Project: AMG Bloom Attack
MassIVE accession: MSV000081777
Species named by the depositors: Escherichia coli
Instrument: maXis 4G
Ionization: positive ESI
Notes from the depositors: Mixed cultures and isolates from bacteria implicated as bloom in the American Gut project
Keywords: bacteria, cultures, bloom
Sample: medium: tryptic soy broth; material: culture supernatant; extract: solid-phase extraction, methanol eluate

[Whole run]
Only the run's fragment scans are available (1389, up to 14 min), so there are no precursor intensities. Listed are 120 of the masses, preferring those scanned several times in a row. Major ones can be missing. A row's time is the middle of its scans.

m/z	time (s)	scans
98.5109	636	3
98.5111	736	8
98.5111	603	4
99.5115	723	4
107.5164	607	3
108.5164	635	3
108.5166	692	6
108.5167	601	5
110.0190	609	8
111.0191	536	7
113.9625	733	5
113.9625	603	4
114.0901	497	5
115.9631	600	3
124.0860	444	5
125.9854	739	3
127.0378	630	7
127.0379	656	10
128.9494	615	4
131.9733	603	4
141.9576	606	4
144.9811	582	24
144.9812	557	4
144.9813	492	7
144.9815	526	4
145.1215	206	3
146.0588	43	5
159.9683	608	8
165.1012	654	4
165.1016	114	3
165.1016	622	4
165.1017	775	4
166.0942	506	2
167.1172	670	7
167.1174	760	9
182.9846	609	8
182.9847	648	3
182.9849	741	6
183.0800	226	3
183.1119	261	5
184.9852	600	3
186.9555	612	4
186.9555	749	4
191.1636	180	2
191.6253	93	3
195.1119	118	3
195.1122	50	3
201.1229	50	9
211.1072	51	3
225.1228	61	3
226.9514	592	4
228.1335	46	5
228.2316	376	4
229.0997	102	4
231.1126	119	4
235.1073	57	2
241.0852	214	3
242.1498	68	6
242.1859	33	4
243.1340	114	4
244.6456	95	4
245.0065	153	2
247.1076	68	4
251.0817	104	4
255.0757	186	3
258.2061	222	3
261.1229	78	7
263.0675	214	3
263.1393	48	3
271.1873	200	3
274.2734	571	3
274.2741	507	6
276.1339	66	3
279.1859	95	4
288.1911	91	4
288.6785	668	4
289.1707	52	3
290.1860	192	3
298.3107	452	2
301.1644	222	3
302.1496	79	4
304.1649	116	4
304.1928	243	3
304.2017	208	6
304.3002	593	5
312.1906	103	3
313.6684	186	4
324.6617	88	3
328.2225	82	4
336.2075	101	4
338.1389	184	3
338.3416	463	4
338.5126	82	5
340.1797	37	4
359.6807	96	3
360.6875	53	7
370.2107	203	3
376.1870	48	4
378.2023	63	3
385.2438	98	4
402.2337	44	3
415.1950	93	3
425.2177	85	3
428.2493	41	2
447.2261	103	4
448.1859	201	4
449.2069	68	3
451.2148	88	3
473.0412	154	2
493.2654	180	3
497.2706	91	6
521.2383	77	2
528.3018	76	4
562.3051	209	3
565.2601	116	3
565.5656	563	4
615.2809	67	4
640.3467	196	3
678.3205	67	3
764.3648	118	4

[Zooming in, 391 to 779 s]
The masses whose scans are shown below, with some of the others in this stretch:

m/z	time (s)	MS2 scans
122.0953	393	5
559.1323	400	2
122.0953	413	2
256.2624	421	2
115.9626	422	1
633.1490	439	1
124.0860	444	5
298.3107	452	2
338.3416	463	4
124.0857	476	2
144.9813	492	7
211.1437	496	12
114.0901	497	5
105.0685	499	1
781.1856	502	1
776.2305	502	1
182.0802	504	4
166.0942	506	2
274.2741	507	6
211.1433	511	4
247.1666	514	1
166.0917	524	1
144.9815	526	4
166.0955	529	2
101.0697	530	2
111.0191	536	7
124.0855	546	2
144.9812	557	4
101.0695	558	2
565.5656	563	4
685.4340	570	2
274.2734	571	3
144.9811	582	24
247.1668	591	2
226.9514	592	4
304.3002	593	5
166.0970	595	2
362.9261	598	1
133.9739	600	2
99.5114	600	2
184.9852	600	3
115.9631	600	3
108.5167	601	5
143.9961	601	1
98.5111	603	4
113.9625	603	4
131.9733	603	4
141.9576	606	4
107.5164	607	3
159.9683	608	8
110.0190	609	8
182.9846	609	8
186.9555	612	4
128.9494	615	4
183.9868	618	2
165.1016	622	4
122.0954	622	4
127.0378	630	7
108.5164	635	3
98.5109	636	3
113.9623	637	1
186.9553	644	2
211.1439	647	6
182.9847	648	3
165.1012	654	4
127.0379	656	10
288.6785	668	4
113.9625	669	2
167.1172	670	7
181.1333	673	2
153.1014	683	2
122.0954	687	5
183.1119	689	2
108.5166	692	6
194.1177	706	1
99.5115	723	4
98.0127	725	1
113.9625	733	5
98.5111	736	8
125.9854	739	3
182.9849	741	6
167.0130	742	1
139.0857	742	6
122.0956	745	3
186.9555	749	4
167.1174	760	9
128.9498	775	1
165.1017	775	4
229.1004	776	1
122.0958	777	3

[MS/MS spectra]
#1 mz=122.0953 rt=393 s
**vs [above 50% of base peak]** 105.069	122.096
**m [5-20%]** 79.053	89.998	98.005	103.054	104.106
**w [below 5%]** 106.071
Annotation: Ion formula C8H12N+; adduct and structure open. Likely class: Benzene and substituted derivatives.
Peak assignments:
122.096 C8H12N+ precursor
105.069 C8H9+
79.053 C6H7+

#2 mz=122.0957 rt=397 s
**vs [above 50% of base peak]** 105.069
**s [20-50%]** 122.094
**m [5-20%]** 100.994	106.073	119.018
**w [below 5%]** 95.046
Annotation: Ion formula C8H12N+; adduct and structure open.
Peak assignments:
122.094 C8H12N+ precursor
105.069 C8H9+

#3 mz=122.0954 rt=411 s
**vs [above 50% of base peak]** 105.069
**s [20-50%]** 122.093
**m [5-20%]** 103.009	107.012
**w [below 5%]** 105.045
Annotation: Ion formula C8H12N+; adduct and structure open. Likely class: Benzene and substituted derivatives.
Peak assignments:
105.069 C8H9+

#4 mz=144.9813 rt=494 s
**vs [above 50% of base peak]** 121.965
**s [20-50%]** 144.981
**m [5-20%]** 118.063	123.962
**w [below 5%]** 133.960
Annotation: Likely inorganic or metal-containing ion.

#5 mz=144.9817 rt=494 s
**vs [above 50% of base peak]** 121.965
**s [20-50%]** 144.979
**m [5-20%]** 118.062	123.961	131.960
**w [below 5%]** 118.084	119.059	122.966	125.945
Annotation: Likely inorganic or metal-containing ion.

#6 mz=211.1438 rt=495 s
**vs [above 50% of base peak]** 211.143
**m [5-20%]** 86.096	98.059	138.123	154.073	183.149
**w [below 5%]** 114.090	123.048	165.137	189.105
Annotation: Tentatively Cyclo(proline-leucine), CC(C)CC1NC(=O)C2CCCN2C1=O or a related isomer (C11H18N2O2, [M+H]+). Likely class: Carboxylic acids and derivatives.
Possible structures for C11H18N2O2 [M+H]+ (probability):
Cyclo(proline-leucine), CC(C)CC1NC(=O)C2CCCN2C1=O 43%
CCCCC1NC(=O)C2CCCN2C1=O 4%
something else 53%
Peak assignments:
211.143 C11H19N2O2+ precursor
183.149 C10H19N2O+
165.137 C10H17N2+
154.073 C7H10N2O2+•
114.090 C6H12NO+
98.059 C5H8NO+
86.096 C5H12N+

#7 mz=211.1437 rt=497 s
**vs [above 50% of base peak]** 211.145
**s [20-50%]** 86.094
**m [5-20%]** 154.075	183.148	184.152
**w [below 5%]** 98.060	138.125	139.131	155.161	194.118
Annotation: Mass differences fit CO to 183.148. Small ions: 98.060 C5H8NO+.

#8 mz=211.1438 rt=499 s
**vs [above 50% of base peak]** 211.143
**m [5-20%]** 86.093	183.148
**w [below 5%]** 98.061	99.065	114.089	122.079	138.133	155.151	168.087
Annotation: Likely formula C11H18N2O2 ([M+H]+, ion C11H19N2O2+).

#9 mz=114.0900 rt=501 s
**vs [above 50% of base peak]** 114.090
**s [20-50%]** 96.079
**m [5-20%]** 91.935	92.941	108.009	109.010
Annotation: Mass differences fit H2O to 96.079. Small ions: 96.079 C6H10N+.

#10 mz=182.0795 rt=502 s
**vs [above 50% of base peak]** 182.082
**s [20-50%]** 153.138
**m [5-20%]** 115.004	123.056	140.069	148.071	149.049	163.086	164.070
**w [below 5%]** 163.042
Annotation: Mass differences fit C2H2O to 140.069.

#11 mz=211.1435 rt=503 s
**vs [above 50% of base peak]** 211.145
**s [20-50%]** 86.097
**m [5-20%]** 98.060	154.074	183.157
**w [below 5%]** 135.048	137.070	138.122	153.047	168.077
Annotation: Small ions: 86.097 C5H12N+. Possible markers: 86.097 (leucine or isoleucine immonium). Tentative formulas, best first: C11H19N2O2+, score 0.31.

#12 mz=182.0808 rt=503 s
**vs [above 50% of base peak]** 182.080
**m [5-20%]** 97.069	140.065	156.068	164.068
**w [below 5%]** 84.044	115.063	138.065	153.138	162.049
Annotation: Likely formula C9H11NO3 ([M+H]+, ion C9H12NO3+).

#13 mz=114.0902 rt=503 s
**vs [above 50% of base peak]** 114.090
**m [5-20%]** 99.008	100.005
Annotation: Best ion formula, uncertain: C6H12NO+. A better scan would help confirm this.

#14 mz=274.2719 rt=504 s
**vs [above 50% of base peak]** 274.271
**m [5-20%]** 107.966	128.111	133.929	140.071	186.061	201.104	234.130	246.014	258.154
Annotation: Best ion formula, uncertain: C16H36NO2+. A better scan would help confirm this.

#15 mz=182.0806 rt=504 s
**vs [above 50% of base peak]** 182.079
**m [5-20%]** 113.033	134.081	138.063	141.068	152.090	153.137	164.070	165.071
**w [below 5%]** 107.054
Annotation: Best ion formula, uncertain: C9H12NO3+.

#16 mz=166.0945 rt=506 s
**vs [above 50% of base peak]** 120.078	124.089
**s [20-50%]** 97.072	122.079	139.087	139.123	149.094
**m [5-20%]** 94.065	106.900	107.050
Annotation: Not annotated.

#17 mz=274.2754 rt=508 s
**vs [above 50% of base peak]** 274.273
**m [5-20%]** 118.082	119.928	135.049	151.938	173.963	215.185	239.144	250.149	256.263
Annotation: Best ion formula, uncertain: C16H36NO2+. A better scan would help confirm this.

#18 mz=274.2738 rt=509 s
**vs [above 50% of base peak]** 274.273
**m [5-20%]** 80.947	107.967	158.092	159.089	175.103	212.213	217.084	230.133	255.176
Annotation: Best ion formula, uncertain: C16H36NO2+.

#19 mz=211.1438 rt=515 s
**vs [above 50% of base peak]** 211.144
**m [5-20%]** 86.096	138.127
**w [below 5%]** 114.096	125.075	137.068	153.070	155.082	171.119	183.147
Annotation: Likely formula C11H18N2O2 ([M+H]+, ion C11H19N2O2+).

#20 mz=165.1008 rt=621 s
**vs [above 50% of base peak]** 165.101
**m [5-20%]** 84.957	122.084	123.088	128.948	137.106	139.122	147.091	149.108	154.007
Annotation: Best ion formula, uncertain: C9H13N2O+. A better scan would help confirm this.

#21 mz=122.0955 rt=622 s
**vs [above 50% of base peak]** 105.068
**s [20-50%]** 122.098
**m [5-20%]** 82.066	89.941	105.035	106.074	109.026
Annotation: Ion formula C8H12N+; adduct and structure open. A better scan would help confirm this.

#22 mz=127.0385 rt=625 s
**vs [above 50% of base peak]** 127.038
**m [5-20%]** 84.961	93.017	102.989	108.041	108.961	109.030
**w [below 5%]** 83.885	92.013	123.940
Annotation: Best ion formula, uncertain: C6H7O3+. A better scan would help confirm this.

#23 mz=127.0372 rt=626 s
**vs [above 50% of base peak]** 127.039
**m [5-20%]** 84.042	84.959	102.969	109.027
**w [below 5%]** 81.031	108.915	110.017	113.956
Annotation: Likely inorganic or metal-containing ion. A better scan would help confirm this.

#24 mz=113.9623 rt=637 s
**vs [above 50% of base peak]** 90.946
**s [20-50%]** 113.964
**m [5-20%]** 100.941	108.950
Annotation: Probably not a sample metabolite as such: iron adduct ion, FeC2H4NO+. A better scan would help confirm this.

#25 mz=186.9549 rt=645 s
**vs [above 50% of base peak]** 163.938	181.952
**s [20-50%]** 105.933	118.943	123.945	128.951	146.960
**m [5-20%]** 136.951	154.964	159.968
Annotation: Best ion formula, uncertain: C4H5Cl2O4+. A better scan would help confirm this. Much of the strong signal is not assigned to this ion.

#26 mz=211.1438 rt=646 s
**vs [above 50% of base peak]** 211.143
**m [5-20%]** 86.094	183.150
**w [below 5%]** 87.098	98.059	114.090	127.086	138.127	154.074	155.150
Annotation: Ion formula C11H19N2O2+; adduct and structure open.

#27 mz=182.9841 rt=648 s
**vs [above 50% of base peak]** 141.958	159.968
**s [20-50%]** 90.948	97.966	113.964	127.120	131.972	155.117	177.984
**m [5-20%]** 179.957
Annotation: Likely inorganic or metal-containing ion. A better scan would help confirm this.

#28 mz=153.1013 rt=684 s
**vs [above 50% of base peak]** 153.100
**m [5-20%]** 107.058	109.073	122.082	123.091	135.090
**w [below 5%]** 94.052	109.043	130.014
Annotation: Likely formula C8H12N2O ([M+H]+, ion C8H13N2O+).
Peak assignments:
153.100 C8H13N2O+ precursor
135.090 C8H11N2+
123.091 C7H11N2+
122.082 C7H10N2+•
94.052 C5H6N2+•

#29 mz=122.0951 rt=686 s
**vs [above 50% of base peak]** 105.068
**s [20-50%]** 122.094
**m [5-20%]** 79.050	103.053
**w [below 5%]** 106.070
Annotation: Ion formula C8H12N+; adduct and structure open.
Peak assignments:
105.068 C8H9+

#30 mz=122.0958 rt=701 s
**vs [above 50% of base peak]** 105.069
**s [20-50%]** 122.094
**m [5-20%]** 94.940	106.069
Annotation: Ion formula C8H12N+; adduct and structure open.
Peak assignments:
105.069 C8H9+

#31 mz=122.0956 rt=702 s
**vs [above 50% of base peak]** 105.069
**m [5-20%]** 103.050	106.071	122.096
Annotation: Ion formula C8H12N+; adduct and structure open. Likely class: Benzene and substituted derivatives.
Peak assignments:
122.096 C8H12N+ precursor
105.069 C8H9+

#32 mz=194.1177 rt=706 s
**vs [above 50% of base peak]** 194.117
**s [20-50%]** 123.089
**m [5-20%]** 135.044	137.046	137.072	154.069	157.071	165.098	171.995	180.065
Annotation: Best ion formula, uncertain: C11H16NO2+. Another ion of the same compound would help confirm this.

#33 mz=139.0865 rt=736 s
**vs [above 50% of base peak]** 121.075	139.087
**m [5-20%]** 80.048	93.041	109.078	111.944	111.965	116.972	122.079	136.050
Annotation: Likely formula C7H10N2O ([M+H]+, ion C7H11N2O+).
Possible structures for C7H10N2O [M+H]+ (probability):
3-(2-methyl-1H-imidazol-5-yl)prop-2-en-1-ol, Cc1ncc(C=CCO)[nH]1 20%
(5-cyclopropyl-1H-imidazol-2-yl)methanol, OCc1ncc(C2CC2)[nH]1 7%
2-(4-amino-2-pyridinyl)ethanol, Nc1ccnc(CCO)c1 3%
something else 70%
Peak assignments:
139.087 C7H11N2O+ precursor
121.075 C7H9N2+

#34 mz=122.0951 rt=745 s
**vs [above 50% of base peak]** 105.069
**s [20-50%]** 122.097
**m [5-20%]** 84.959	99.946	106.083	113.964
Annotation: Ion formula C8H12N+; adduct and structure open. Likely class: Benzene and substituted derivatives.
Peak assignments:
105.069 C8H9+

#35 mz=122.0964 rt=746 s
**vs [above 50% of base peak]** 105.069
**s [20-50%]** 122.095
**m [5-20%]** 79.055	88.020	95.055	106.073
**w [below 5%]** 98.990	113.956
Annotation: Ion formula C8H12N+; adduct and structure open. Likely class: Benzene and substituted derivatives.
Peak assignments:
122.095 C8H12N+ precursor
105.069 C8H9+
79.055 C6H7+

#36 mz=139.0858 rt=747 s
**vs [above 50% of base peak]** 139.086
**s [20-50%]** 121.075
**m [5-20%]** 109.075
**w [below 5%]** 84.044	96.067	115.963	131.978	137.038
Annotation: Likely formula C7H10N2O ([M+H]+, ion C7H11N2O+).
Possible structures for C7H10N2O [M+H]+ (probability):
2-(3-methylpyrazin-2-yl)ethanol, Cc1nccnc1CCO 15%
2-(6-methylpyrazin-2-yl)ethanol, Cc1cncc(CCO)n1 15%
2-(5-methylpyrazin-2-yl)ethanol, Cc1cnc(CCO)cn1 5%
3-(2-methyl-1H-imidazol-5-yl)prop-2-en-1-ol, Cc1ncc(C=CCO)[nH]1 3%
something else 62%
Peak assignments:
139.086 C7H11N2O+ precursor
121.075 C7H9N2+
109.075 C6H9N2+
84.044 C4H6NO+

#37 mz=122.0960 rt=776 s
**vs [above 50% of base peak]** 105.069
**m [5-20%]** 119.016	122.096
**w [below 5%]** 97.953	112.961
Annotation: Ion formula C8H12N+; adduct and structure open.
Peak assignments:
122.096 C8H12N+ precursor
105.069 C8H9+

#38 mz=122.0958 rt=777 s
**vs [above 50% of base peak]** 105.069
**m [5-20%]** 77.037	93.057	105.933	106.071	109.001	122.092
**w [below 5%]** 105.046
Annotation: Ion formula C8H12N+; adduct and structure open. Likely class: Benzene and substituted derivatives.
Peak assignments:
105.069 C8H9+
77.037 C6H5+

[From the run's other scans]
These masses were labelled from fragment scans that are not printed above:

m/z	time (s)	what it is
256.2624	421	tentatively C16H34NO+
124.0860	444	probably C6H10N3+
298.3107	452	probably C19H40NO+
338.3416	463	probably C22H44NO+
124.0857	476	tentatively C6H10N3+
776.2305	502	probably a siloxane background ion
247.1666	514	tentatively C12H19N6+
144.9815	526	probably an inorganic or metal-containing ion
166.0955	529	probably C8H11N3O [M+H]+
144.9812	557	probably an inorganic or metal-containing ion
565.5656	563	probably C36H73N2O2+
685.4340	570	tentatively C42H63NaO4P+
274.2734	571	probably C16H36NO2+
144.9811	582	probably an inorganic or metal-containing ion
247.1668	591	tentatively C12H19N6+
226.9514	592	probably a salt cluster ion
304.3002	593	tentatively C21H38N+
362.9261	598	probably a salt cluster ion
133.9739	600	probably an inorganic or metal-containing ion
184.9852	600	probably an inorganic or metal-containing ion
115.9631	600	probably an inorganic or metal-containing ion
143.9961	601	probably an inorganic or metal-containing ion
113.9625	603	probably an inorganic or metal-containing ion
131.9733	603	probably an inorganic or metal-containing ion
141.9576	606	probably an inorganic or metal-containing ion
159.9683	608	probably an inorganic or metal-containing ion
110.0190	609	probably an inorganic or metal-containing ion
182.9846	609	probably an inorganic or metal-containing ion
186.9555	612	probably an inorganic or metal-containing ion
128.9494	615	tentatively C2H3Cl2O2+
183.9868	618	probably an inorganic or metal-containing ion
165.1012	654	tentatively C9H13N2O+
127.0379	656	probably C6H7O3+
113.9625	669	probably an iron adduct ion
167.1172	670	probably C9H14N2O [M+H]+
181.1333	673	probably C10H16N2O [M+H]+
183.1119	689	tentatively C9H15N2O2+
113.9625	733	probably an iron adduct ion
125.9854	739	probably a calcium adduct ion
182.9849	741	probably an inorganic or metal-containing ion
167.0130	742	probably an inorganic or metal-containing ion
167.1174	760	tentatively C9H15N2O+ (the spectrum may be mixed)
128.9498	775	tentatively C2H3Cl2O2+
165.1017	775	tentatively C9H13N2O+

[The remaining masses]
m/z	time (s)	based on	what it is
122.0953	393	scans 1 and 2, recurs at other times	C8H12N+ (perhaps background, or a peak's tail)
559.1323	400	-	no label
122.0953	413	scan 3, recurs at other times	C8H12N+ (perhaps background, or a peak's tail)
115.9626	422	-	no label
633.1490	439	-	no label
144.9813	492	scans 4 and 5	probably an inorganic or metal-containing ion
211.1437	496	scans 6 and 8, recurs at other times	tentatively Cyclo(proline-leucine) or an isomer, C11H18N2O2 [M+H]+ (perhaps background, or a peak's tail)
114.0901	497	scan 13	tentatively C6H12NO+
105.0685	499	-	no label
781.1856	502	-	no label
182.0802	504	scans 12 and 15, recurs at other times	probably C9H11NO3 [M+H]+ (perhaps background, or a peak's tail)
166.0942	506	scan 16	no label
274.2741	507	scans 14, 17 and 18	tentatively C16H36NO2+
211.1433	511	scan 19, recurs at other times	probably C11H18N2O2 [M+H]+ (perhaps background, or a peak's tail)
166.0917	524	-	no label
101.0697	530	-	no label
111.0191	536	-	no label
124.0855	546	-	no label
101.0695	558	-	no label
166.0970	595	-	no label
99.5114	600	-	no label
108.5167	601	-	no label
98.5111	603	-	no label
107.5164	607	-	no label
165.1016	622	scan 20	tentatively C9H13N2O+
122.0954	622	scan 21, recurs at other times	probably C8H12N+ (perhaps background, or a peak's tail)
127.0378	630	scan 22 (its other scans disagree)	tentatively C6H7O3+
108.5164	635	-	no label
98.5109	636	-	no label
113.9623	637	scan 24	probably an iron adduct ion
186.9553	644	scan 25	tentatively C4H5Cl2O4+ (the spectrum may be mixed)
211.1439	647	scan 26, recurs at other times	probably C11H19N2O2+ (perhaps background, or a peak's tail)
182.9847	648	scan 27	probably an inorganic or metal-containing ion
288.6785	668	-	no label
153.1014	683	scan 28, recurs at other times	probably C8H12N2O [M+H]+ (perhaps background, or a peak's tail)
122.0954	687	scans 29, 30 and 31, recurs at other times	C8H12N+ (perhaps background, or a peak's tail)
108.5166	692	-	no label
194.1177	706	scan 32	tentatively C11H16NO2+
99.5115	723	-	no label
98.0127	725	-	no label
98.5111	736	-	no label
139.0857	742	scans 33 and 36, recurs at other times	probably C7H10N2O [M+H]+ (perhaps background, or a peak's tail)
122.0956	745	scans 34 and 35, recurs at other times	C8H12N+ (perhaps background, or a peak's tail)
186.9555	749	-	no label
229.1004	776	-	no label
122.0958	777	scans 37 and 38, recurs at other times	C8H12N+ (perhaps background, or a peak's tail)